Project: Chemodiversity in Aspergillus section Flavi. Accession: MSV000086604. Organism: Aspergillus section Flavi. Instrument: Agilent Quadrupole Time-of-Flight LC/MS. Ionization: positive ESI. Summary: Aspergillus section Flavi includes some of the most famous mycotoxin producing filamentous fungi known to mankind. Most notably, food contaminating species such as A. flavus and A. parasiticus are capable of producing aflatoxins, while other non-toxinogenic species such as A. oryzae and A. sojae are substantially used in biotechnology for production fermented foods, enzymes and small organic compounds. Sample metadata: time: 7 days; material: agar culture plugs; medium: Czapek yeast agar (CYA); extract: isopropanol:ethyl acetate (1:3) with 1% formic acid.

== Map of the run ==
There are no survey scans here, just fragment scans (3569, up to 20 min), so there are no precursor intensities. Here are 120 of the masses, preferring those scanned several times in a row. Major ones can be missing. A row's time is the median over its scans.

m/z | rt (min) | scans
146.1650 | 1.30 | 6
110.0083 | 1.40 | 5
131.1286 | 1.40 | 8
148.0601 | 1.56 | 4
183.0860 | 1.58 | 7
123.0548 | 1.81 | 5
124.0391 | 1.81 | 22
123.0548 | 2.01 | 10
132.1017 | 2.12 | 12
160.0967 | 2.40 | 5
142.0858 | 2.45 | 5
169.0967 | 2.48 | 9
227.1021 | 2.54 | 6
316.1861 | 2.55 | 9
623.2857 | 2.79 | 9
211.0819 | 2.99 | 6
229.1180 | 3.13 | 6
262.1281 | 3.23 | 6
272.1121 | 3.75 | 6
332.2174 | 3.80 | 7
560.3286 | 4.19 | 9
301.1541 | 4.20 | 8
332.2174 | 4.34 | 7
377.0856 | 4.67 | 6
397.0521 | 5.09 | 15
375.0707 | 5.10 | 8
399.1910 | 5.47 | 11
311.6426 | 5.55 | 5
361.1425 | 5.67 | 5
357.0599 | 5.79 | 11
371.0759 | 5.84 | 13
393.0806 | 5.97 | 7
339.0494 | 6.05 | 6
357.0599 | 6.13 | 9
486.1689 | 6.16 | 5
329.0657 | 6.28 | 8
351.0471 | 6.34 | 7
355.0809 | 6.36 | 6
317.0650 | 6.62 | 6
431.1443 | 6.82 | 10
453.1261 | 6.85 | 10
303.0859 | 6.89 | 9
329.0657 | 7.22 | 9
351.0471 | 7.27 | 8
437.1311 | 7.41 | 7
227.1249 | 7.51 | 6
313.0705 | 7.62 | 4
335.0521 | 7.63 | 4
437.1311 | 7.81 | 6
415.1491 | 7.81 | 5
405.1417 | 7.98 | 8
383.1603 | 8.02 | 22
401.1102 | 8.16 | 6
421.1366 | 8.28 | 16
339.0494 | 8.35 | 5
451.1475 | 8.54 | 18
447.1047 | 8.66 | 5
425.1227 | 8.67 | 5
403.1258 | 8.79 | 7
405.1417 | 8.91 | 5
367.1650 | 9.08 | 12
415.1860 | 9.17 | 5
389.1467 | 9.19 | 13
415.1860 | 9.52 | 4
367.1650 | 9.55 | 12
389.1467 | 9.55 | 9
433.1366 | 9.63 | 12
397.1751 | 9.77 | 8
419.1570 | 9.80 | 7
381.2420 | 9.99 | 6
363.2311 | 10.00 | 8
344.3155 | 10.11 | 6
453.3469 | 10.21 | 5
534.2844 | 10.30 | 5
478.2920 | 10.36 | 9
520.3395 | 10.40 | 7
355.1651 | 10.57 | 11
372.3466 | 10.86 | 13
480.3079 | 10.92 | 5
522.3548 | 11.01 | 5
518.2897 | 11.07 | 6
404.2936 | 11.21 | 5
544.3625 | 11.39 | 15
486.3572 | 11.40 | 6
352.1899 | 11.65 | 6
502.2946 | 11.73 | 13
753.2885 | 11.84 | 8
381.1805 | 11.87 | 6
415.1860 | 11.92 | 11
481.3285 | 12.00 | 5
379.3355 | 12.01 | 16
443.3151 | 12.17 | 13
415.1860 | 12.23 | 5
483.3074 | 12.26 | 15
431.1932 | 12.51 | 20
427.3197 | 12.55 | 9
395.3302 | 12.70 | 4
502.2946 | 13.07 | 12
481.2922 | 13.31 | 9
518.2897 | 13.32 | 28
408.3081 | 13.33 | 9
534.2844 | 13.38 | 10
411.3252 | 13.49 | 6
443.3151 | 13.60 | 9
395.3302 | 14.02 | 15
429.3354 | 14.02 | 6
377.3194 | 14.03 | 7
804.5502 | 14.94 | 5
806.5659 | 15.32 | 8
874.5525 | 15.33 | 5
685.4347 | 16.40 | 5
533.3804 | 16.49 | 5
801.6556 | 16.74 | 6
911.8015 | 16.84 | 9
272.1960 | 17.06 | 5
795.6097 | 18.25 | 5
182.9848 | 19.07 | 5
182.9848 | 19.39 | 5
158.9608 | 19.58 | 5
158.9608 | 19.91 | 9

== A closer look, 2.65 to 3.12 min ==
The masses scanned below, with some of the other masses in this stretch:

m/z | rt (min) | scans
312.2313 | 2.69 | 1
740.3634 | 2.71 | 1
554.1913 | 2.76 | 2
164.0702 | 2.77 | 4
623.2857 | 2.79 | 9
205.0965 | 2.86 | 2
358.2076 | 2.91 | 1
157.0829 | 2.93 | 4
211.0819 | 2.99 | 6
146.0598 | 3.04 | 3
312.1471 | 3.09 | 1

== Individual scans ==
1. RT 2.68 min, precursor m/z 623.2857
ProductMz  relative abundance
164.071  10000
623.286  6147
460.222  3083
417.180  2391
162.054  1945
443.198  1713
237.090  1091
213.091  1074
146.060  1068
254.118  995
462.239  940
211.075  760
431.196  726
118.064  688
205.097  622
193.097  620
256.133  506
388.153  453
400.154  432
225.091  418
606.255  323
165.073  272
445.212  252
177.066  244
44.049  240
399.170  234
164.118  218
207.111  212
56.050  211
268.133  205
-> Ion formula probably C36H39N4O6+. Confidence 0.59.
Peaks:
m/z 623.286 C36H39N4O6+ precursor
m/z 460.222 C27H30N3O4+
m/z 431.196 C26H27N2O4+
m/z 417.180 C25H25N2O4+
m/z 400.154 C25H22NO4+
m/z 388.153 C24H22NO4+
m/z 256.133 C16H18NO2+
m/z 254.118 C16H16NO2+
m/z 237.090 C16H13O2+
m/z 225.091 C15H13O2+
m/z 213.091 C14H13O2+
m/z 211.075 C14H11O2+
m/z 205.097 C11H13N2O2+
m/z 193.097 C10H13N2O2+
m/z 164.071 C9H10NO2+
m/z 162.054 C9H8NO2+
m/z 146.060 C9H8NO+
m/z 118.064 C8H8N+

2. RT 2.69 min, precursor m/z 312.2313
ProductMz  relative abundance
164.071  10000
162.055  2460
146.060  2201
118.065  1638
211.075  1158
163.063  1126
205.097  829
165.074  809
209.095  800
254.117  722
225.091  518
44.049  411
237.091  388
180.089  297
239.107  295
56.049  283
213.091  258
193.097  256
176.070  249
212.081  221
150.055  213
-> Ion formula probably C21H30NO+. A better scan would help confirm this. Much of the strong signal is not assigned to this ion.

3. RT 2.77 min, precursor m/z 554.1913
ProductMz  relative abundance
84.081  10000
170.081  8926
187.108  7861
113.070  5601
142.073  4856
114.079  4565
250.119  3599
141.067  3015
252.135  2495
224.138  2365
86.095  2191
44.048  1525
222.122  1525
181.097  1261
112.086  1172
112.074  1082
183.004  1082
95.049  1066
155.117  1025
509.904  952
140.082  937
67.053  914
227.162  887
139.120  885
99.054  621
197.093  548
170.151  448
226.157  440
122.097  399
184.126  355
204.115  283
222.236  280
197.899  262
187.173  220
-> By mass alone: 170.081 C8H12NO3+, 113.070 C5H9N2O+, 95.049 C6H7O+, 84.081 C5H10N+. No formula scored well. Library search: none.

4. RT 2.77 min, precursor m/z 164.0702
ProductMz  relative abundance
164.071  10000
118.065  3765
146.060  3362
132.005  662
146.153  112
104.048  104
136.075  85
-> Composition C9H10NO2+; not identified further. Confidence 1.00.
Peaks:
m/z 164.071 C9H10NO2+ precursor
m/z 146.060 C9H8NO+ (H2O lost)
m/z 118.065 C8H8N+ (CH2O2 lost)

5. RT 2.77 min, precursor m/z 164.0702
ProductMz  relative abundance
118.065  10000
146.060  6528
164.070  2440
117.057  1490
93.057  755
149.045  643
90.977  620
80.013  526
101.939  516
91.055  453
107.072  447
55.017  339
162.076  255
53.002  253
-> Composition C9H10NO2+; not identified further. Confidence 1.00.
Peaks:
m/z 164.070 C9H10NO2+ precursor
m/z 146.060 C9H8NO+ (H2O lost)
m/z 118.065 C8H8N+ (CH2O2 lost)
m/z 117.057 C8H7N+•
m/z 91.055 C7H7+ (C2H3NO2 lost)
m/z 80.013 C4H2NO+ (C5H8O lost)

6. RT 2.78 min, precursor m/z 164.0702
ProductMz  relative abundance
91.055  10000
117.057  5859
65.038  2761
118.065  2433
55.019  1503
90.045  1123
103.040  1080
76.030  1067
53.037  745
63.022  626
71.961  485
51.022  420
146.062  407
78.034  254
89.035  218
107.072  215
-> Composition C9H10NO2+; not identified further. Confidence 1.00.
Peaks:
m/z 118.065 C8H8N+ (CH2O2 lost)
m/z 117.057 C8H7N+•
m/z 103.040 C7H5N+•
m/z 91.055 C7H7+ (C2H3NO2 lost)
m/z 90.045 C7H6+•
m/z 76.030 C6H4+•
m/z 65.038 C5H5+ (C4H5NO2 lost)
m/z 63.022 C5H3+
m/z 55.019 C3H3O+

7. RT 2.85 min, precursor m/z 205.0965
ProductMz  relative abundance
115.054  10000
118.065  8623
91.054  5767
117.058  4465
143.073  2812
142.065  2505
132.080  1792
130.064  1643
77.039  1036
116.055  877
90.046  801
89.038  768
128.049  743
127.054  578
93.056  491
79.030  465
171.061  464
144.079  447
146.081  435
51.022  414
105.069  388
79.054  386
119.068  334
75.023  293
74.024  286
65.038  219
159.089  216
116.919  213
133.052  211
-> C11H13N2O2+; most likely C11H12N2O2 as [M+H]+. No structure assigned. Confidence 0.96.
Peaks:
m/z 144.079 C10H10N+ (CH3NO2 lost)
m/z 143.073 C10H9N+•
m/z 142.065 C10H8N+ (CH5NO2 lost)
m/z 132.080 C9H10N+ (C2H3NO2 lost)
m/z 128.049 C9H6N+ (C2H7NO2 lost)
m/z 127.054 C10H7+ (CH6N2O2 lost)
m/z 118.065 C8H8N+ (C3H5NO2 lost)
m/z 117.058 C8H7N+•
m/z 115.054 C9H7+ (C2H6N2O2 lost)
m/z 91.054 C7H7+
m/z 89.038 C7H5+
m/z 77.039 C6H5+

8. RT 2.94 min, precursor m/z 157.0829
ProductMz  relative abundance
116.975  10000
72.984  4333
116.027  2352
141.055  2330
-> Reads as inorganic or metal-containing ion. A better scan would help confirm this. Confidence 0.77.

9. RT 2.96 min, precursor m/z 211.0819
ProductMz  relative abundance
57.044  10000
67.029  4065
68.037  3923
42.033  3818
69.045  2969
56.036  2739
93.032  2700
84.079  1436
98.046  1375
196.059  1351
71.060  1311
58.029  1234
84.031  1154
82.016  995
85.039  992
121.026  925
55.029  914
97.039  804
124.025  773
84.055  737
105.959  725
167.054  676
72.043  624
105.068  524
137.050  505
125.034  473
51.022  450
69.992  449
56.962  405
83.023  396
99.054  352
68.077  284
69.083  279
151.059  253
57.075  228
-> C8H11N4O3+; most likely C8H10N4O3 as [M+H]+. No structure assigned. Confidence 0.92. Likely class: Imidazopyrimidines.
Candidates for C8H10N4O3 [M+H]+, with the chance of each:
1,3,7-trimethyluric acid, Cn1c(=O)c2c(nc(O)n2C)n(C)c1=O: 27%
8-methoxy-1,3-dimethyl-7H-purine-2,6-dione, COc1nc2c([nH]1)c(=O)n(C)c(=O)n2C: 8%
1,3,9-trimethyluric acid, Cn1c(=O)c2[nH]c(=O)n(C)c2n(C)c1=O: 7%
2-methoxy-1,7-dimethyl-9H-purine-6,8-dione, COc1nc2nc(O)n(C)c2c(=O)n1C (in silico): 3%
other: 55%
Peaks:
m/z 196.059 C7H8N4O3+•
m/z 125.034 C5H5N2O2+ (C3H6N2O lost)
m/z 97.039 C4H5N2O+
m/z 93.032 C4H3N3+•
m/z 85.039 C3H5N2O+
m/z 84.055 C3H6N3+
m/z 71.060 C3H7N2+
m/z 69.992 C2NO2+
m/z 69.045 C3H5N2+
m/z 67.029 C3H3N2+
m/z 58.029 C2H4NO+
m/z 57.044 C2H5N2+
m/z 55.029 C2H3N2+
m/z 51.022 C4H3+
m/z 42.033 C2H4N+

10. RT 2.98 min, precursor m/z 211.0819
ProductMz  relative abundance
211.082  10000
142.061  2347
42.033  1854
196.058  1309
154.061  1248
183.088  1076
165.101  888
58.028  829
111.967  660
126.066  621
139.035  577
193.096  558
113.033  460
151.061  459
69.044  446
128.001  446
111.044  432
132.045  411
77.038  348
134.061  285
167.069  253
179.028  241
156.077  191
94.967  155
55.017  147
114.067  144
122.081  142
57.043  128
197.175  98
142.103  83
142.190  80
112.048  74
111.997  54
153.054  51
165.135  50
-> C8H11N4O3+; most likely C8H10N4O3 as [M+H]+. No structure assigned. Confidence 0.98. Likely class: Imidazopyrimidines.
Candidates for C8H10N4O3 [M+H]+, with the chance of each:
1,3,9-trimethyluric acid, Cn1c(=O)c2[nH]c(=O)n(C)c2n(C)c1=O: 16%
1,3,7-trimethyluric acid, Cn1c(=O)c2c(nc(O)n2C)n(C)c1=O: 14%
1,7,9-trimethyl-3H-purine-2,6,8-trione, Cn1c(=O)[nH]c2c(c1=O)n(C)c(=O)n2C: 5%
other: 65%
Peaks:
m/z 211.082 C8H11N4O3+ precursor
m/z 196.058 C7H8N4O3+•
m/z 183.088 C7H11N4O2+ (CO lost)
m/z 167.069 C7H9N3O2+•
m/z 156.077 C6H10N3O2+ (C2HNO lost)
m/z 154.061 C6H8N3O2+ (C2H3NO lost)
m/z 151.061 C6H7N4O+ (C2H4O2 lost)
m/z 142.061 C5H8N3O2+ (C3H3NO lost)
m/z 126.066 C5H8N3O+ (C3H3NO2 lost)
m/z 113.033 C4H5N2O2+ (C4H6N2O lost)
m/z 111.044 C6H7O2+
m/z 77.038 C6H5+
m/z 69.044 C3H5N2+
m/z 55.017 C3H3O+
m/z 42.033 C2H4N+

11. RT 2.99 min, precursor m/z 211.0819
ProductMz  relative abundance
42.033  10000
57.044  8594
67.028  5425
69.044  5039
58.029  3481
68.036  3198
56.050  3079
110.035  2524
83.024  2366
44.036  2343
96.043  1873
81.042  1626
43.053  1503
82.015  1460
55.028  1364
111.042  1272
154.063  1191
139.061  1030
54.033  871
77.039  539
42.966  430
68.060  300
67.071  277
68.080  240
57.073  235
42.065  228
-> C8H11N4O3+; most likely C8H10N4O3 as [M+H]+. No structure assigned. Confidence 1.00. Likely class: Imidazopyrimidines.
Candidates for C8H10N4O3 [M+H]+, with the chance of each:
1,3,7-trimethyluric acid, Cn1c(=O)c2c(nc(O)n2C)n(C)c1=O: 46%
1,7,9-trimethyl-3H-purine-2,6,8-trione, Cn1c(=O)[nH]c2c(c1=O)n(C)c(=O)n2C: 14%
1,3,9-trimethyluric acid, Cn1c(=O)c2[nH]c(=O)n(C)c2n(C)c1=O: 7%
COc1nc(=O)n(C)c2nc(O)n(C)c12 (in silico): 3%
other: 30%
Peaks:
m/z 139.061 C5H7N4O+ (C3H4O2 lost)
m/z 111.042 C4H5N3O+•
m/z 110.035 C4H4N3O+
m/z 83.024 C3H3N2O+
m/z 77.039 C6H5+
m/z 69.044 C3H5N2+
m/z 67.028 C3H3N2+
m/z 58.029 C2H4NO+
m/z 57.044 C2H5N2+
m/z 56.050 C3H6N+
m/z 55.028 C2H3N2+
m/z 54.033 C3H4N+
m/z 42.033 C2H4N+

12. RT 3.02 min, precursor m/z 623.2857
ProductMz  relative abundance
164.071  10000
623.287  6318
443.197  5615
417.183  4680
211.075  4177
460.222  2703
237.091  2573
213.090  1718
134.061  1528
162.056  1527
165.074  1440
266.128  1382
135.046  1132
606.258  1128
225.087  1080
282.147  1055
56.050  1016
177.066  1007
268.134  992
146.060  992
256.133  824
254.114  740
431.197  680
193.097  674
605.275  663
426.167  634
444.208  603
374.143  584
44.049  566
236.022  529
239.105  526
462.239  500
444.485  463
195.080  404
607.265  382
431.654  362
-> Ion formula probably C36H39N4O6+. Confidence 0.59.
Peaks:
m/z 623.287 C36H39N4O6+ precursor
m/z 606.258 C36H36N3O6+ (NH3 lost)
m/z 605.275 C36H37N4O5+ (H2O lost)
m/z 462.239 C27H32N3O4+
m/z 460.222 C27H30N3O4+
m/z 443.197 C27H27N2O4+
m/z 431.197 C26H27N2O4+
m/z 417.183 C30H25O2+
m/z 268.134 C17H18NO2+
m/z 266.128 C16H16N3O+
m/z 256.133 C16H18NO2+
m/z 239.105 C16H15O2+
m/z 237.091 C16H13O2+
m/z 225.087 C10H13N2O4+
m/z 213.090 C14H13O2+
m/z 211.075 C14H11O2+
m/z 195.080 C14H11O+
m/z 193.097 C10H13N2O2+
m/z 177.066 C9H9N2O2+
m/z 164.071 C9H10NO2+
m/z 146.060 C9H8NO+
m/z 56.050 C3H6N+
m/z 44.049 C2H6N+

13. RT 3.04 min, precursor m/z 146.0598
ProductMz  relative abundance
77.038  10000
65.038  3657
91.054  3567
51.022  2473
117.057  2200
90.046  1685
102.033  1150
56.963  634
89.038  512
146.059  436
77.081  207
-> Composition C9H8NO+; not identified further. Confidence 1.00. Likely class: Quinolines and derivatives.
Peaks:
m/z 146.059 C9H8NO+ precursor
m/z 117.057 C8H7N+•
m/z 102.033 C7H4N+ (C2H4O lost)
m/z 91.054 C7H7+ (C2HNO lost)
m/z 90.046 C7H6+•
m/z 89.038 C7H5+ (C2H3NO lost)
m/z 77.038 C6H5+ (C3H3NO lost)
m/z 65.038 C5H5+ (C4H3NO lost)
m/z 51.022 C4H3+ (C5H5NO lost)

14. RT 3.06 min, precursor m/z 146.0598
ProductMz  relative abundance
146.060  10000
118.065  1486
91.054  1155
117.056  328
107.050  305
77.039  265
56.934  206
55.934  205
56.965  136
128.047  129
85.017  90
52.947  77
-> Composition C9H8NO+; not identified further. Confidence 1.00.
Peaks:
m/z 146.060 C9H8NO+ precursor
m/z 118.065 C8H8N+ (CO lost)
m/z 117.056 C8H7N+•
m/z 91.054 C7H7+ (C2HNO lost)
m/z 77.039 C6H5+ (C3H3NO lost)

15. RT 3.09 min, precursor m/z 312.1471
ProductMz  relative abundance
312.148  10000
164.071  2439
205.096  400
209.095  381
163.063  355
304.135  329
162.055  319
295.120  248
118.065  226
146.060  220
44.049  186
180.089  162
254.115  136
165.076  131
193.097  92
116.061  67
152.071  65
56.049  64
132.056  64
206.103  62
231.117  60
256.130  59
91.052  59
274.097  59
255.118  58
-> Neutral losses: NH3 to 295.120. By mass alone: 118.065 C8H8N+, 44.049 C2H6N+. Candidate ion formulas, none certain: C15H23ClN3O2+ 0.39. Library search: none.

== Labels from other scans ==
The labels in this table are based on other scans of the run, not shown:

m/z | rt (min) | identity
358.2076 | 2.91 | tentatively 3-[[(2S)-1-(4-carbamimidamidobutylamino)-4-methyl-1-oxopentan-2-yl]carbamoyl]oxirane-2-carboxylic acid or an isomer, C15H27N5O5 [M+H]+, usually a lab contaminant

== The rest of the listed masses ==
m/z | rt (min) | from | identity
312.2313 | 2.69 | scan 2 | tentatively C21H30NO+ (the spectrum may be mixed)
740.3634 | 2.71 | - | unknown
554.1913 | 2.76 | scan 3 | unknown
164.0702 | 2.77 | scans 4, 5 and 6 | C9H10NO2+
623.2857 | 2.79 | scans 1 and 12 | tentatively C36H39N4O6+
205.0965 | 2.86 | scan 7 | probably C11H12N2O2 [M+H]+
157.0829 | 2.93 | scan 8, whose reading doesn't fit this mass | unknown
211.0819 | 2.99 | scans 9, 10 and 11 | probably C8H10N4O3 [M+H]+
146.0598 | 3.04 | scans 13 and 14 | C9H8NO+
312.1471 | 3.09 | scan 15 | unknown